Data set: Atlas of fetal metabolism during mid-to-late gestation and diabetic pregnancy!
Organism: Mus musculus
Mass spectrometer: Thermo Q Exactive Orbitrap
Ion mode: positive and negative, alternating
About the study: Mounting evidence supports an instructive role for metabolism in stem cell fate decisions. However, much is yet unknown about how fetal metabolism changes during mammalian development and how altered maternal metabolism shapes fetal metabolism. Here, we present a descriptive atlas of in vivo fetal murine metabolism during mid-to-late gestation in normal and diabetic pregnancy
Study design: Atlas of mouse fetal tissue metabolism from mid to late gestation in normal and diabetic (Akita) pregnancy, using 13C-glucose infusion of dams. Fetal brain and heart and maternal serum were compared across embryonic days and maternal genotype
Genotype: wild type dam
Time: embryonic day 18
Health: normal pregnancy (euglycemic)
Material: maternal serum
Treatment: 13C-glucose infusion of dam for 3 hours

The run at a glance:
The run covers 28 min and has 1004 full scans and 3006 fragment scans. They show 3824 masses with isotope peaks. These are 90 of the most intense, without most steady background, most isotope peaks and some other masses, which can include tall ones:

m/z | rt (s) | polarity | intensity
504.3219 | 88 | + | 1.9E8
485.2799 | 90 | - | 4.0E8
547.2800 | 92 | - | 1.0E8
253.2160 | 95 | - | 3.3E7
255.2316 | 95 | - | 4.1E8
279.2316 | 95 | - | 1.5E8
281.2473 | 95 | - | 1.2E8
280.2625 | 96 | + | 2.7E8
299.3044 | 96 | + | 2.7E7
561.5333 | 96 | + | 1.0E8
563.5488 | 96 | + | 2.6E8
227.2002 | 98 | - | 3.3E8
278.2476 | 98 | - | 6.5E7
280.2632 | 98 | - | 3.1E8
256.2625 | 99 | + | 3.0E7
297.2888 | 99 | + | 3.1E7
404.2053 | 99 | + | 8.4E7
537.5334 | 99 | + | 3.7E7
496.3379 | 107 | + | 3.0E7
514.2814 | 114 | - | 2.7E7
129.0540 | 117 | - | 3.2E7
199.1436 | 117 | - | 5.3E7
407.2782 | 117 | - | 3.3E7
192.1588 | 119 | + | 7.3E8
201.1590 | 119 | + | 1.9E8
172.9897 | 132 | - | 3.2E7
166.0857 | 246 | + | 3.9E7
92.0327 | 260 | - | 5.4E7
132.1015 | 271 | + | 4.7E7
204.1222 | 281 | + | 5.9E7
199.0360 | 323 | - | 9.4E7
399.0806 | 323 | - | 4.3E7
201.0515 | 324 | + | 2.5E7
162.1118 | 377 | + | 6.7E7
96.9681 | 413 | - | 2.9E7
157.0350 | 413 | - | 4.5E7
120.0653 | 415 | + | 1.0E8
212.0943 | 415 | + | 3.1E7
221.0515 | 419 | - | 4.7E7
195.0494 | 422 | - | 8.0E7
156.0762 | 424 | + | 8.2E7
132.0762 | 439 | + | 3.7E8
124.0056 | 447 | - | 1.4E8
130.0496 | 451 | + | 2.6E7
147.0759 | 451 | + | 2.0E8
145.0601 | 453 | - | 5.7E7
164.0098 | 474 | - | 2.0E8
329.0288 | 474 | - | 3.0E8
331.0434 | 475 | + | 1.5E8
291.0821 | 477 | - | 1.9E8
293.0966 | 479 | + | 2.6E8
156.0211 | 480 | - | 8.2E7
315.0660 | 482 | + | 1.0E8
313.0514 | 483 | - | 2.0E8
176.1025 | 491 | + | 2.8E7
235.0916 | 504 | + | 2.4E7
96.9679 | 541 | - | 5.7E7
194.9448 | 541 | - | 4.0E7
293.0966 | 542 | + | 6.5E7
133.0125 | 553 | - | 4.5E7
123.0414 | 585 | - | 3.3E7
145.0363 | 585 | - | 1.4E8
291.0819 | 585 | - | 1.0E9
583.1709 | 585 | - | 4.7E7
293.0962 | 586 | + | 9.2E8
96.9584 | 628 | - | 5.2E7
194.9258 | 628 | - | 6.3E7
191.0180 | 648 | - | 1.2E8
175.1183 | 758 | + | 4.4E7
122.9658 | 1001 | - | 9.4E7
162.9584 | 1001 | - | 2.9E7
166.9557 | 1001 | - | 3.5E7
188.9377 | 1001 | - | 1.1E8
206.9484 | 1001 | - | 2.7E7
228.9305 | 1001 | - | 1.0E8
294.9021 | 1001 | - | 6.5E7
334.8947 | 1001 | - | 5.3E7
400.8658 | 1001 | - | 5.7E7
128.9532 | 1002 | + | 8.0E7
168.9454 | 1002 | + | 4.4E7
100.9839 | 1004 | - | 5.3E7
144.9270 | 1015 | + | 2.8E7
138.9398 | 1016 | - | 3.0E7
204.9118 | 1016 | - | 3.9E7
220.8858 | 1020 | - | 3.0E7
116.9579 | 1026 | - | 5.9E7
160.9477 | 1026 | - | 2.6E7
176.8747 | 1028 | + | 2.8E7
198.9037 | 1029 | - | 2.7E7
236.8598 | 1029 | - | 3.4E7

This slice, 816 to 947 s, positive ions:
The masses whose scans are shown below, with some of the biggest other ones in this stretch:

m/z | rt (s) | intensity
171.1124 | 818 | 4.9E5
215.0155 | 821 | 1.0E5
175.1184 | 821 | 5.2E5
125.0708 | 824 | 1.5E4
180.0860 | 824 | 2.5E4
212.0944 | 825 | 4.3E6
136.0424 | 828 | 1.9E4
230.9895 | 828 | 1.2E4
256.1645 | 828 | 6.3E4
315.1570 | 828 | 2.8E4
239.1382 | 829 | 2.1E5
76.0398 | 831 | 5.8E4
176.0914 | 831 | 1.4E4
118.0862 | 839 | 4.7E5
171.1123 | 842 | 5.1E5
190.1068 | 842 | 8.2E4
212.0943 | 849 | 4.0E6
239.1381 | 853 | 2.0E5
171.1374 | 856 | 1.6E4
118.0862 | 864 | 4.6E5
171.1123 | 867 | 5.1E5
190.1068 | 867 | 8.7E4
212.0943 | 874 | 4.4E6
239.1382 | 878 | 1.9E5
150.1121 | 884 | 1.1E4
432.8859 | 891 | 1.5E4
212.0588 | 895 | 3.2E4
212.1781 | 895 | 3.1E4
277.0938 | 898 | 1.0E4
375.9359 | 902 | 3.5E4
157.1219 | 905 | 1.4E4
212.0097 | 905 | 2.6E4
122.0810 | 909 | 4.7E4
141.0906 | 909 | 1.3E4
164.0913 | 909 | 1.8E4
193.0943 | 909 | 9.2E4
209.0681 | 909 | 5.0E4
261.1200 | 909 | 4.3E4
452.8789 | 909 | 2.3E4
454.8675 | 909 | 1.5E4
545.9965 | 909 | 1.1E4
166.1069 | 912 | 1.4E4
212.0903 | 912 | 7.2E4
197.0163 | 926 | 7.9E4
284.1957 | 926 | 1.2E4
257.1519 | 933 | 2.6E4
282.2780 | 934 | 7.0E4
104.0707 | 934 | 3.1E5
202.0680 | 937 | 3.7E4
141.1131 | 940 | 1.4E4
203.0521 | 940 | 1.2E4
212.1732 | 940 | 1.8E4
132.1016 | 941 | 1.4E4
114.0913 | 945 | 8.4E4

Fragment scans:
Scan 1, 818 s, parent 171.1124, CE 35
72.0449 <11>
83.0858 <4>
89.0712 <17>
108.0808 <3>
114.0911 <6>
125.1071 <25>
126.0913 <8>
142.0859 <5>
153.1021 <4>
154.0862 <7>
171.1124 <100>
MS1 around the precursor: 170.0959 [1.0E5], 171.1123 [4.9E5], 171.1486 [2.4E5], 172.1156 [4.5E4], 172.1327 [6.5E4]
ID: Ion formula C8H15N2O2+; adduct and structure open.
Assigned peaks:
  72.0449 = C3H6NO+ loss of C5H9NO
  83.0858 = C6H11+ loss of C2H4N2O2
  89.0712 = C3H9N2O+ loss of C5H6O
  108.0808 = C7H10N+ loss of CH5NO2
  114.0911 = C6H12NO+ loss of C2H3NO
  125.1071 = C7H13N2+ loss of CH2O2
  126.0913 = C7H12NO+ loss of CH3NO
  142.0859 = C7H12NO2+ loss of CH3N
  153.1021 = C8H13N2O+ loss of H2O
  154.0862 = C8H12NO2+ loss of NH3
  171.1124 = C8H15N2O2+ precursor
Structure candidates for C8H14N2O2 [M+H]+, most likely first:
  0.10 1,5-diazecane-2,6-dione, O=C1CCCCNC(=O)CCN1
  0.90 none of these

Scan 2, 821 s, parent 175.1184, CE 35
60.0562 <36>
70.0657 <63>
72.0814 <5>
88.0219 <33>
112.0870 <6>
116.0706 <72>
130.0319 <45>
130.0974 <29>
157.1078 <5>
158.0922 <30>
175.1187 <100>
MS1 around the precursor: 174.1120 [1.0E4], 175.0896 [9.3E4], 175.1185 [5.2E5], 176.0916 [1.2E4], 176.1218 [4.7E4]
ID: Putatively Arginine (C6H14N4O2, [M+H]+): N=C(N)NCCCC(N)C(=O)O. Compound class: Carboxylic acids and derivatives.
Assigned peaks:
  70.0657 = C4H8N+
  72.0814 = C4H10N+
  112.0870 = C5H10N3+ loss of CH5NO2
  116.0706 = C5H10NO2+ (piece *CCCC(N)C(=O)O)
  130.0974 = C5H12N3O+ loss of CH3NO
  157.1078 = C6H13N4O+ loss of H2O
  158.0922 = C6H12N3O2+ loss of NH3
  175.1187 = C6H15N4O2+ precursor

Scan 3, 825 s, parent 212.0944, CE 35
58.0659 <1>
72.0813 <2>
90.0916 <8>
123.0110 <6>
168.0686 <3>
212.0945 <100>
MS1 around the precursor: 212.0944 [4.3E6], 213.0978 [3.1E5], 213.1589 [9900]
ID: Ion formula C7H18NO4S+; adduct and structure open. Class: Organic sulfonic acids and derivatives.
Assigned peaks:
  58.0659 = C3H8N+
  72.0813 = C4H10N+
  90.0916 = C4H12NO+
  123.0110 = C3H7O3S+ loss of C4H11NO
  168.0686 = C5H14NO3S+ loss of C2H4O
  212.0945 = C7H18NO4S+ precursor

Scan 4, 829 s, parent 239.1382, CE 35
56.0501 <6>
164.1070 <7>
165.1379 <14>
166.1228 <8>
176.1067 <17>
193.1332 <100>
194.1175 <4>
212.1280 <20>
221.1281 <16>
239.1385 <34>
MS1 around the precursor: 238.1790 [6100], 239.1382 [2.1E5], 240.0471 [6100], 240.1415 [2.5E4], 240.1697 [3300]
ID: Ion formula C12H19N2O3+; adduct and structure open. Class: Carboxylic acids and derivatives.
Assigned peaks:
  56.0501 = C3H6N+
  164.1070 = C10H14NO+ loss of C2H5NO2
  165.1379 = C10H17N2+ loss of C2H2O3
  166.1228 = C10H16NO+ loss of C2H3NO2
  176.1067 = C11H14NO+ loss of CH5NO2
  193.1332 = C11H17N2O+ loss of CH2O2
  194.1175 = C11H16NO2+ loss of CH3NO
  212.1280 = C11H18NO3+ loss of HCN
  221.1281 = C12H17N2O2+ loss of H2O
  239.1385 = C12H19N2O3+ precursor
Structure candidates for C12H18N2O3 [M+H]+, most likely first:
  0.04 O=C(O)C1C2CNCC(C2)C2CCCC(=O)N21
  0.04 2-amino-6-(2-formyl-5-methylpyrrol-1-yl)hexanoic acid, Cc1ccc(C=O)n1CCCCC(N)C(=O)O (in silico)
  0.03 O=C(O)C1CC2(CN1)CC1(CCCC1)NC2=O
  0.89 none of these

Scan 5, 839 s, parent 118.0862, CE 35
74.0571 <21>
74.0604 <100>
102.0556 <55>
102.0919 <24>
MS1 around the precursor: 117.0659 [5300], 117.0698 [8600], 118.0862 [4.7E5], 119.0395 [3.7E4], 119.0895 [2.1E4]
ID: Ion formula C5H12NO2+; adduct and structure open.
Assigned peaks:
  74.0604 = C3H8NO+ loss of C2H4O
  102.0556 = C4H8NO2+ loss of CH4

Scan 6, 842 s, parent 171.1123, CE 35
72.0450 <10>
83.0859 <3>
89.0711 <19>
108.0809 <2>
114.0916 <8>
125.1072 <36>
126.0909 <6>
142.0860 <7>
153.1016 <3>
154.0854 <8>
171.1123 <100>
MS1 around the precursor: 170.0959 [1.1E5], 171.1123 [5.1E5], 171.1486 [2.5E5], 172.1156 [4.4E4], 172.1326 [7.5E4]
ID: Ion formula C8H15N2O2+; adduct and structure open.
Assigned peaks:
  72.0450 = C3H6NO+ loss of C5H9NO
  83.0859 = C6H11+ loss of C2H4N2O2
  89.0711 = C3H9N2O+ loss of C5H6O
  108.0809 = C7H10N+ loss of CH5NO2
  114.0916 = C6H12NO+ loss of C2H3NO
  125.1072 = C7H13N2+ loss of CH2O2
  126.0909 = C7H12NO+ loss of CH3NO
  142.0860 = C7H12NO2+ loss of CH3N
  153.1016 = C8H13N2O+ loss of H2O
  154.0854 = C8H12NO2+ loss of NH3
  171.1123 = C8H15N2O2+ precursor
Structure candidates for C8H14N2O2 [M+H]+, most likely first:
  0.10 1,5-diazecane-2,6-dione, O=C1CCCCNC(=O)CCN1
  0.90 none of these

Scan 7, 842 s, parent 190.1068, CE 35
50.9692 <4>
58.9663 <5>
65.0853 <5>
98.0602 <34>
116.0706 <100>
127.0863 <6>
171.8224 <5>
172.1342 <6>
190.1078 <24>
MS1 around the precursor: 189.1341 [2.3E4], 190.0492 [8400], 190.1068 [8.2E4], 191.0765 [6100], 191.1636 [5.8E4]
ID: Ion formula C8H16NO4+; adduct and structure open.
Assigned peaks:
  98.0602 = C5H8NO+ loss of C3H8O3
  116.0706 = C5H10NO2+ loss of C3H6O2
  190.1078 = C8H16NO4+ precursor

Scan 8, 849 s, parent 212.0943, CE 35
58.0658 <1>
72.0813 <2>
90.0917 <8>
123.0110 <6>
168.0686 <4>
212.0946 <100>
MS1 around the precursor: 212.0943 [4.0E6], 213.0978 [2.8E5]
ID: Ion formula C7H18NO4S+; adduct and structure open.
Assigned peaks:
  58.0658 = C3H8N+
  72.0813 = C4H10N+
  90.0917 = C4H12NO+
  123.0110 = C3H7O3S+ loss of C4H11NO
  168.0686 = C5H14NO3S+ loss of C2H4O
  212.0946 = C7H18NO4S+ precursor

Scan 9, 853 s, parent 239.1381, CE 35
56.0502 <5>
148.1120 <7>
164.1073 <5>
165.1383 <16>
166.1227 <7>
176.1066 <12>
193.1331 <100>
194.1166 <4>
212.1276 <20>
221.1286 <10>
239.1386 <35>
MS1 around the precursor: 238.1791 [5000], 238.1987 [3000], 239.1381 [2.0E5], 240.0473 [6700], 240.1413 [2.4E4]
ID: Ion formula C12H19N2O3+; adduct and structure open. Class: Carboxylic acids and derivatives.
Assigned peaks:
  56.0502 = C3H6N+
  148.1120 = C10H14N+ loss of C2H5NO3
  164.1073 = C10H14NO+ loss of C2H5NO2
  165.1383 = C10H17N2+ loss of C2H2O3
  166.1227 = C10H16NO+ loss of C2H3NO2
  176.1066 = C11H14NO+ loss of CH5NO2
  193.1331 = C11H17N2O+ loss of CH2O2
  194.1166 = C11H16NO2+ loss of CH3NO
  212.1276 = C11H18NO3+ loss of HCN
  221.1286 = C12H17N2O2+ loss of H2O
  239.1386 = C12H19N2O3+ precursor
Structure candidates for C12H18N2O3 [M+H]+, most likely first:
  0.04 O=C(O)C1C2CNCC(C2)C2CCCC(=O)N21
  0.04 2-amino-6-(2-formyl-5-methylpyrrol-1-yl)hexanoic acid, Cc1ccc(C=O)n1CCCCC(N)C(=O)O (in silico)
  0.03 O=C(O)C1CC2(CN1)CC1(CCCC1)NC2=O
  0.89 none of these

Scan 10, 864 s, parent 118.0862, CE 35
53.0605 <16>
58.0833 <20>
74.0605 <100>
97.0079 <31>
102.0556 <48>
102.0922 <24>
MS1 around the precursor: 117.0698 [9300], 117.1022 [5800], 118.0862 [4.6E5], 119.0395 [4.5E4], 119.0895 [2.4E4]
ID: Ion formula C5H12NO2+; adduct and structure open.
Assigned peaks:
  74.0605 = C3H8NO+ loss of C2H4O
  102.0556 = C4H8NO2+ loss of CH4

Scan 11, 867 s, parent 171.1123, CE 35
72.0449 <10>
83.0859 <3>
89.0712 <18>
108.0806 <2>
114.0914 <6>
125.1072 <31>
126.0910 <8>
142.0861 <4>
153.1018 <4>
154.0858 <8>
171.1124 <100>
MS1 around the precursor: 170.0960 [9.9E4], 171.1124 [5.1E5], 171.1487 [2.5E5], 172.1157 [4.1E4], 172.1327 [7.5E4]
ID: Ion formula C8H15N2O2+; adduct and structure open.
Assigned peaks:
  72.0449 = C3H6NO+ loss of C5H9NO
  83.0859 = C6H11+ loss of C2H4N2O2
  89.0712 = C3H9N2O+ loss of C5H6O
  108.0806 = C7H10N+ loss of CH5NO2
  114.0914 = C6H12NO+ loss of C2H3NO
  125.1072 = C7H13N2+ loss of CH2O2
  126.0910 = C7H12NO+ loss of CH3NO
  142.0861 = C7H12NO2+ loss of CH3N
  153.1018 = C8H13N2O+ loss of H2O
  154.0858 = C8H12NO2+ loss of NH3
  171.1124 = C8H15N2O2+ precursor
Structure candidates for C8H14N2O2 [M+H]+, most likely first:
  0.10 1,5-diazecane-2,6-dione, O=C1CCCCNC(=O)CCN1
  0.90 none of these

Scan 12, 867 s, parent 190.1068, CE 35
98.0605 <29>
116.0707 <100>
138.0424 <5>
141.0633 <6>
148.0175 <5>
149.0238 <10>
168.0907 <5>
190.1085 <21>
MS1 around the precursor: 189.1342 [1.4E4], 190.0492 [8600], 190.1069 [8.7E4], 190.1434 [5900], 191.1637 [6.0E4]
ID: Ion formula C8H16NO4+; adduct and structure open. Class: Carboxylic acids and derivatives.
Assigned peaks:
  98.0605 = C5H8NO+ loss of C3H8O3
  116.0707 = C5H10NO2+ loss of C3H6O2
  190.1085 = C8H16NO4+ precursor

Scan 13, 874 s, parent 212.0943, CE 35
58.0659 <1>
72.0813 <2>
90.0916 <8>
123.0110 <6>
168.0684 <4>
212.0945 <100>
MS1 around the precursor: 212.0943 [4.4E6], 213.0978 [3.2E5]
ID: Ion formula C7H18NO4S+; adduct and structure open. Class: Organic sulfonic acids and derivatives.
Assigned peaks:
  58.0659 = C3H8N+
  72.0813 = C4H10N+
  90.0916 = C4H12NO+
  123.0110 = C3H7O3S+ loss of C4H11NO
  168.0684 = C5H14NO3S+ loss of C2H4O
  212.0945 = C7H18NO4S+ precursor

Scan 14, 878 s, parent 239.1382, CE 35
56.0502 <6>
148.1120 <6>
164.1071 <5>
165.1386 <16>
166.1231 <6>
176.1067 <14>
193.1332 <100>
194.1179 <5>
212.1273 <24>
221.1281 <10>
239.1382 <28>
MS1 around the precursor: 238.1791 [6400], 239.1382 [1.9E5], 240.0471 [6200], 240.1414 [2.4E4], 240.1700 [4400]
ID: Ion formula C12H19N2O3+; adduct and structure open. Class: Carboxylic acids and derivatives.
Assigned peaks:
  56.0502 = C3H6N+
  148.1120 = C10H14N+ loss of C2H5NO3
  164.1071 = C10H14NO+ loss of C2H5NO2
  165.1386 = C10H17N2+ loss of C2H2O3
  166.1231 = C10H16NO+ loss of C2H3NO2
  176.1067 = C11H14NO+ loss of CH5NO2
  193.1332 = C11H17N2O+ loss of CH2O2
  194.1179 = C11H16NO2+ loss of CH3NO
  212.1273 = C11H18NO3+ loss of HCN
  221.1281 = C12H17N2O2+ loss of H2O
  239.1382 = C12H19N2O3+ precursor
Structure candidates for C12H18N2O3 [M+H]+, most likely first:
  0.04 O=C(O)C1C2CNCC(C2)C2CCCC(=O)N21
  0.04 2-amino-6-(2-formyl-5-methylpyrrol-1-yl)hexanoic acid, Cc1ccc(C=O)n1CCCCC(N)C(=O)O (in silico)
  0.03 O=C(O)C1CC2(CN1)CC1(CCCC1)NC2=O
  0.89 none of these

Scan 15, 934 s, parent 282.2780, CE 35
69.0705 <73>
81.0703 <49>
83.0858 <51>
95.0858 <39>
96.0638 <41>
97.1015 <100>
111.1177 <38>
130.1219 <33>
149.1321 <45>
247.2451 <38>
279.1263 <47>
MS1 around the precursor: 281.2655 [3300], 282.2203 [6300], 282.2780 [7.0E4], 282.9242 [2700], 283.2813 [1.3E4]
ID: Ion C18H36NO+, likely [M+H]+ of C18H35NO; structure open.
Assigned peaks:
  69.0705 = C5H9+
  81.0703 = C6H9+
  83.0858 = C6H11+
  95.0858 = C7H11+
  97.1015 = C7H13+
  111.1177 = C8H15+
  130.1219 = C7H16NO+
  149.1321 = C11H17+

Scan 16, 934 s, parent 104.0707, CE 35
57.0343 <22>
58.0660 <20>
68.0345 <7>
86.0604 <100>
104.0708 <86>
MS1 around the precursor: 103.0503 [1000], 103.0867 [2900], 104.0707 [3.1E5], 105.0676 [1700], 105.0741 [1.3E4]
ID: Tentatively 3-aminoisobutanoic acid, CC(CN)C(=O)O (C4H9NO2, [M+H]+).
Assigned peaks:
  57.0343 = C3H5O+ loss of CH5NO
  58.0660 = C3H8N+ loss of CH2O2
  86.0604 = C4H8NO+ loss of H2O
  104.0708 = C4H10NO2+ precursor
Structure candidates for C4H9NO2 [M+H]+, most likely first:
  0.62 3-aminoisobutanoic acid, CC(CN)C(=O)O
  0.38 none of these

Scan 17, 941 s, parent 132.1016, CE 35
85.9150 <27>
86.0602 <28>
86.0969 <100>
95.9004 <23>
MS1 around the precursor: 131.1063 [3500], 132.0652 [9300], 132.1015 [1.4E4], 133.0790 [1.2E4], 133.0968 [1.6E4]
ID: Ion C6H14NO2+, likely [M+H]+ of C6H13NO2; structure open. Class: Carboxylic acids and derivatives.
Assigned peaks:
  86.0602 = C4H8NO+ loss of C2H6O
  86.0969 = C5H12N+ loss of CH2O2
Structure candidates for C6H13NO2 [M+H]+, most likely first:
  0.27 Leucine, CC(C)CC(N)C(=O)O
  0.03 Isoleucine, CCC(C)C(N)C(=O)O
  0.70 none of these

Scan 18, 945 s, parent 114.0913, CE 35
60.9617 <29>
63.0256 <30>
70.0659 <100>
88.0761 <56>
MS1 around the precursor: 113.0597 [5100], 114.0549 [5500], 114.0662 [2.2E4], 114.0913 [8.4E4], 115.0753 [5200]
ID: Ion formula probably C6H12NO+.
Assigned peaks:
  70.0659 = C4H8N+ loss of C2H4O
  88.0761 = C4H10NO+ loss of C2H2
Structure candidates for C6H13NO2 [M+H-H2O]+, most likely first:
  0.13 4-(2-Hydroxyethyl)morpholine, OCCN1CCOCC1
  0.04 2,4,6-trimethyl-1,3,5-dioxazinane, CC1NC(C)OC(C)O1
  0.03 Leucine, CC(C)CC(N)C(=O)O
  0.80 none of these

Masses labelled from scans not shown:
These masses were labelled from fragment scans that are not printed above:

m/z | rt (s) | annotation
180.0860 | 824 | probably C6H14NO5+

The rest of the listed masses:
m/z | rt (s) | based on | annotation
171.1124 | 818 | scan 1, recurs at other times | C8H15N2O2+ (perhaps background, or a peak's tail)
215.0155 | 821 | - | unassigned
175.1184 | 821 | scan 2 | putatively Arginine, C6H14N4O2 [M+H]+
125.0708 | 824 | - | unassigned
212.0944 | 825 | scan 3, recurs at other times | C7H18NO4S+ (perhaps background, or a peak's tail)
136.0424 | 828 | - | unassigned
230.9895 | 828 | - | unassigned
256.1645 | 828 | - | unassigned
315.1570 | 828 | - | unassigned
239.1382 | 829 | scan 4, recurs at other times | C12H19N2O3+ (perhaps background, or a peak's tail)
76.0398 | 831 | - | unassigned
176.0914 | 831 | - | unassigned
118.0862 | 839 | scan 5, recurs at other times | C5H12NO2+ (perhaps background, or a peak's tail)
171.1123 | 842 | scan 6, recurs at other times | C8H15N2O2+ (perhaps background, or a peak's tail)
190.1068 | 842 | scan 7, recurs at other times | C8H16NO4+ (perhaps background, or a peak's tail)
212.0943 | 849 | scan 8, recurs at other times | C7H18NO4S+ (perhaps background, or a peak's tail)
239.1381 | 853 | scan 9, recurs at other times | C12H19N2O3+ (perhaps background, or a peak's tail)
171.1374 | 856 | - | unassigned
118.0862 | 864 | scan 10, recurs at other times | C5H12NO2+ (perhaps background, or a peak's tail)
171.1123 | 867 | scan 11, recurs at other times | C8H15N2O2+ (perhaps background, or a peak's tail)
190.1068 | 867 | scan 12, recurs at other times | C8H16NO4+ (perhaps background, or a peak's tail)
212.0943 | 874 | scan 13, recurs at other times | C7H18NO4S+ (perhaps background, or a peak's tail)
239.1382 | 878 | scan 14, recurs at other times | C12H19N2O3+ (perhaps background, or a peak's tail)
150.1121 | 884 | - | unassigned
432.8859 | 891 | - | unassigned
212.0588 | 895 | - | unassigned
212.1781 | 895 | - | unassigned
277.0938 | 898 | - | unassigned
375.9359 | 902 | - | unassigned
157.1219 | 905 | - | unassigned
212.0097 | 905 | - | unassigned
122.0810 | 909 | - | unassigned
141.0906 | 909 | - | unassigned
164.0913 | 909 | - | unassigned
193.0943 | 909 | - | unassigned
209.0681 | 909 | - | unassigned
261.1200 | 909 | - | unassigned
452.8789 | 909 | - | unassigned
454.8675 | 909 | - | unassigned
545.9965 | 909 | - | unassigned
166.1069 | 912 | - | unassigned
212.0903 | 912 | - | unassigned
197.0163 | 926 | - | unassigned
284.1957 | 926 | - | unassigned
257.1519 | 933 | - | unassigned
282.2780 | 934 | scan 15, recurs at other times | probably C18H35NO [M+H]+ (perhaps background, or a peak's tail)
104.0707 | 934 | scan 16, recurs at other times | tentatively 3-aminoisobutanoic acid, C4H9NO2 [M+H]+ (perhaps background, or a peak's tail)
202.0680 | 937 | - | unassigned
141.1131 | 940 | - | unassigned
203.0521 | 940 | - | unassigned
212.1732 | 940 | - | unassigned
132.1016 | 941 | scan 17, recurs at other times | probably C6H13NO2 [M+H]+ (perhaps background, or a peak's tail)
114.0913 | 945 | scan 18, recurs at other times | tentatively C6H12NO+ (perhaps background, or a peak's tail)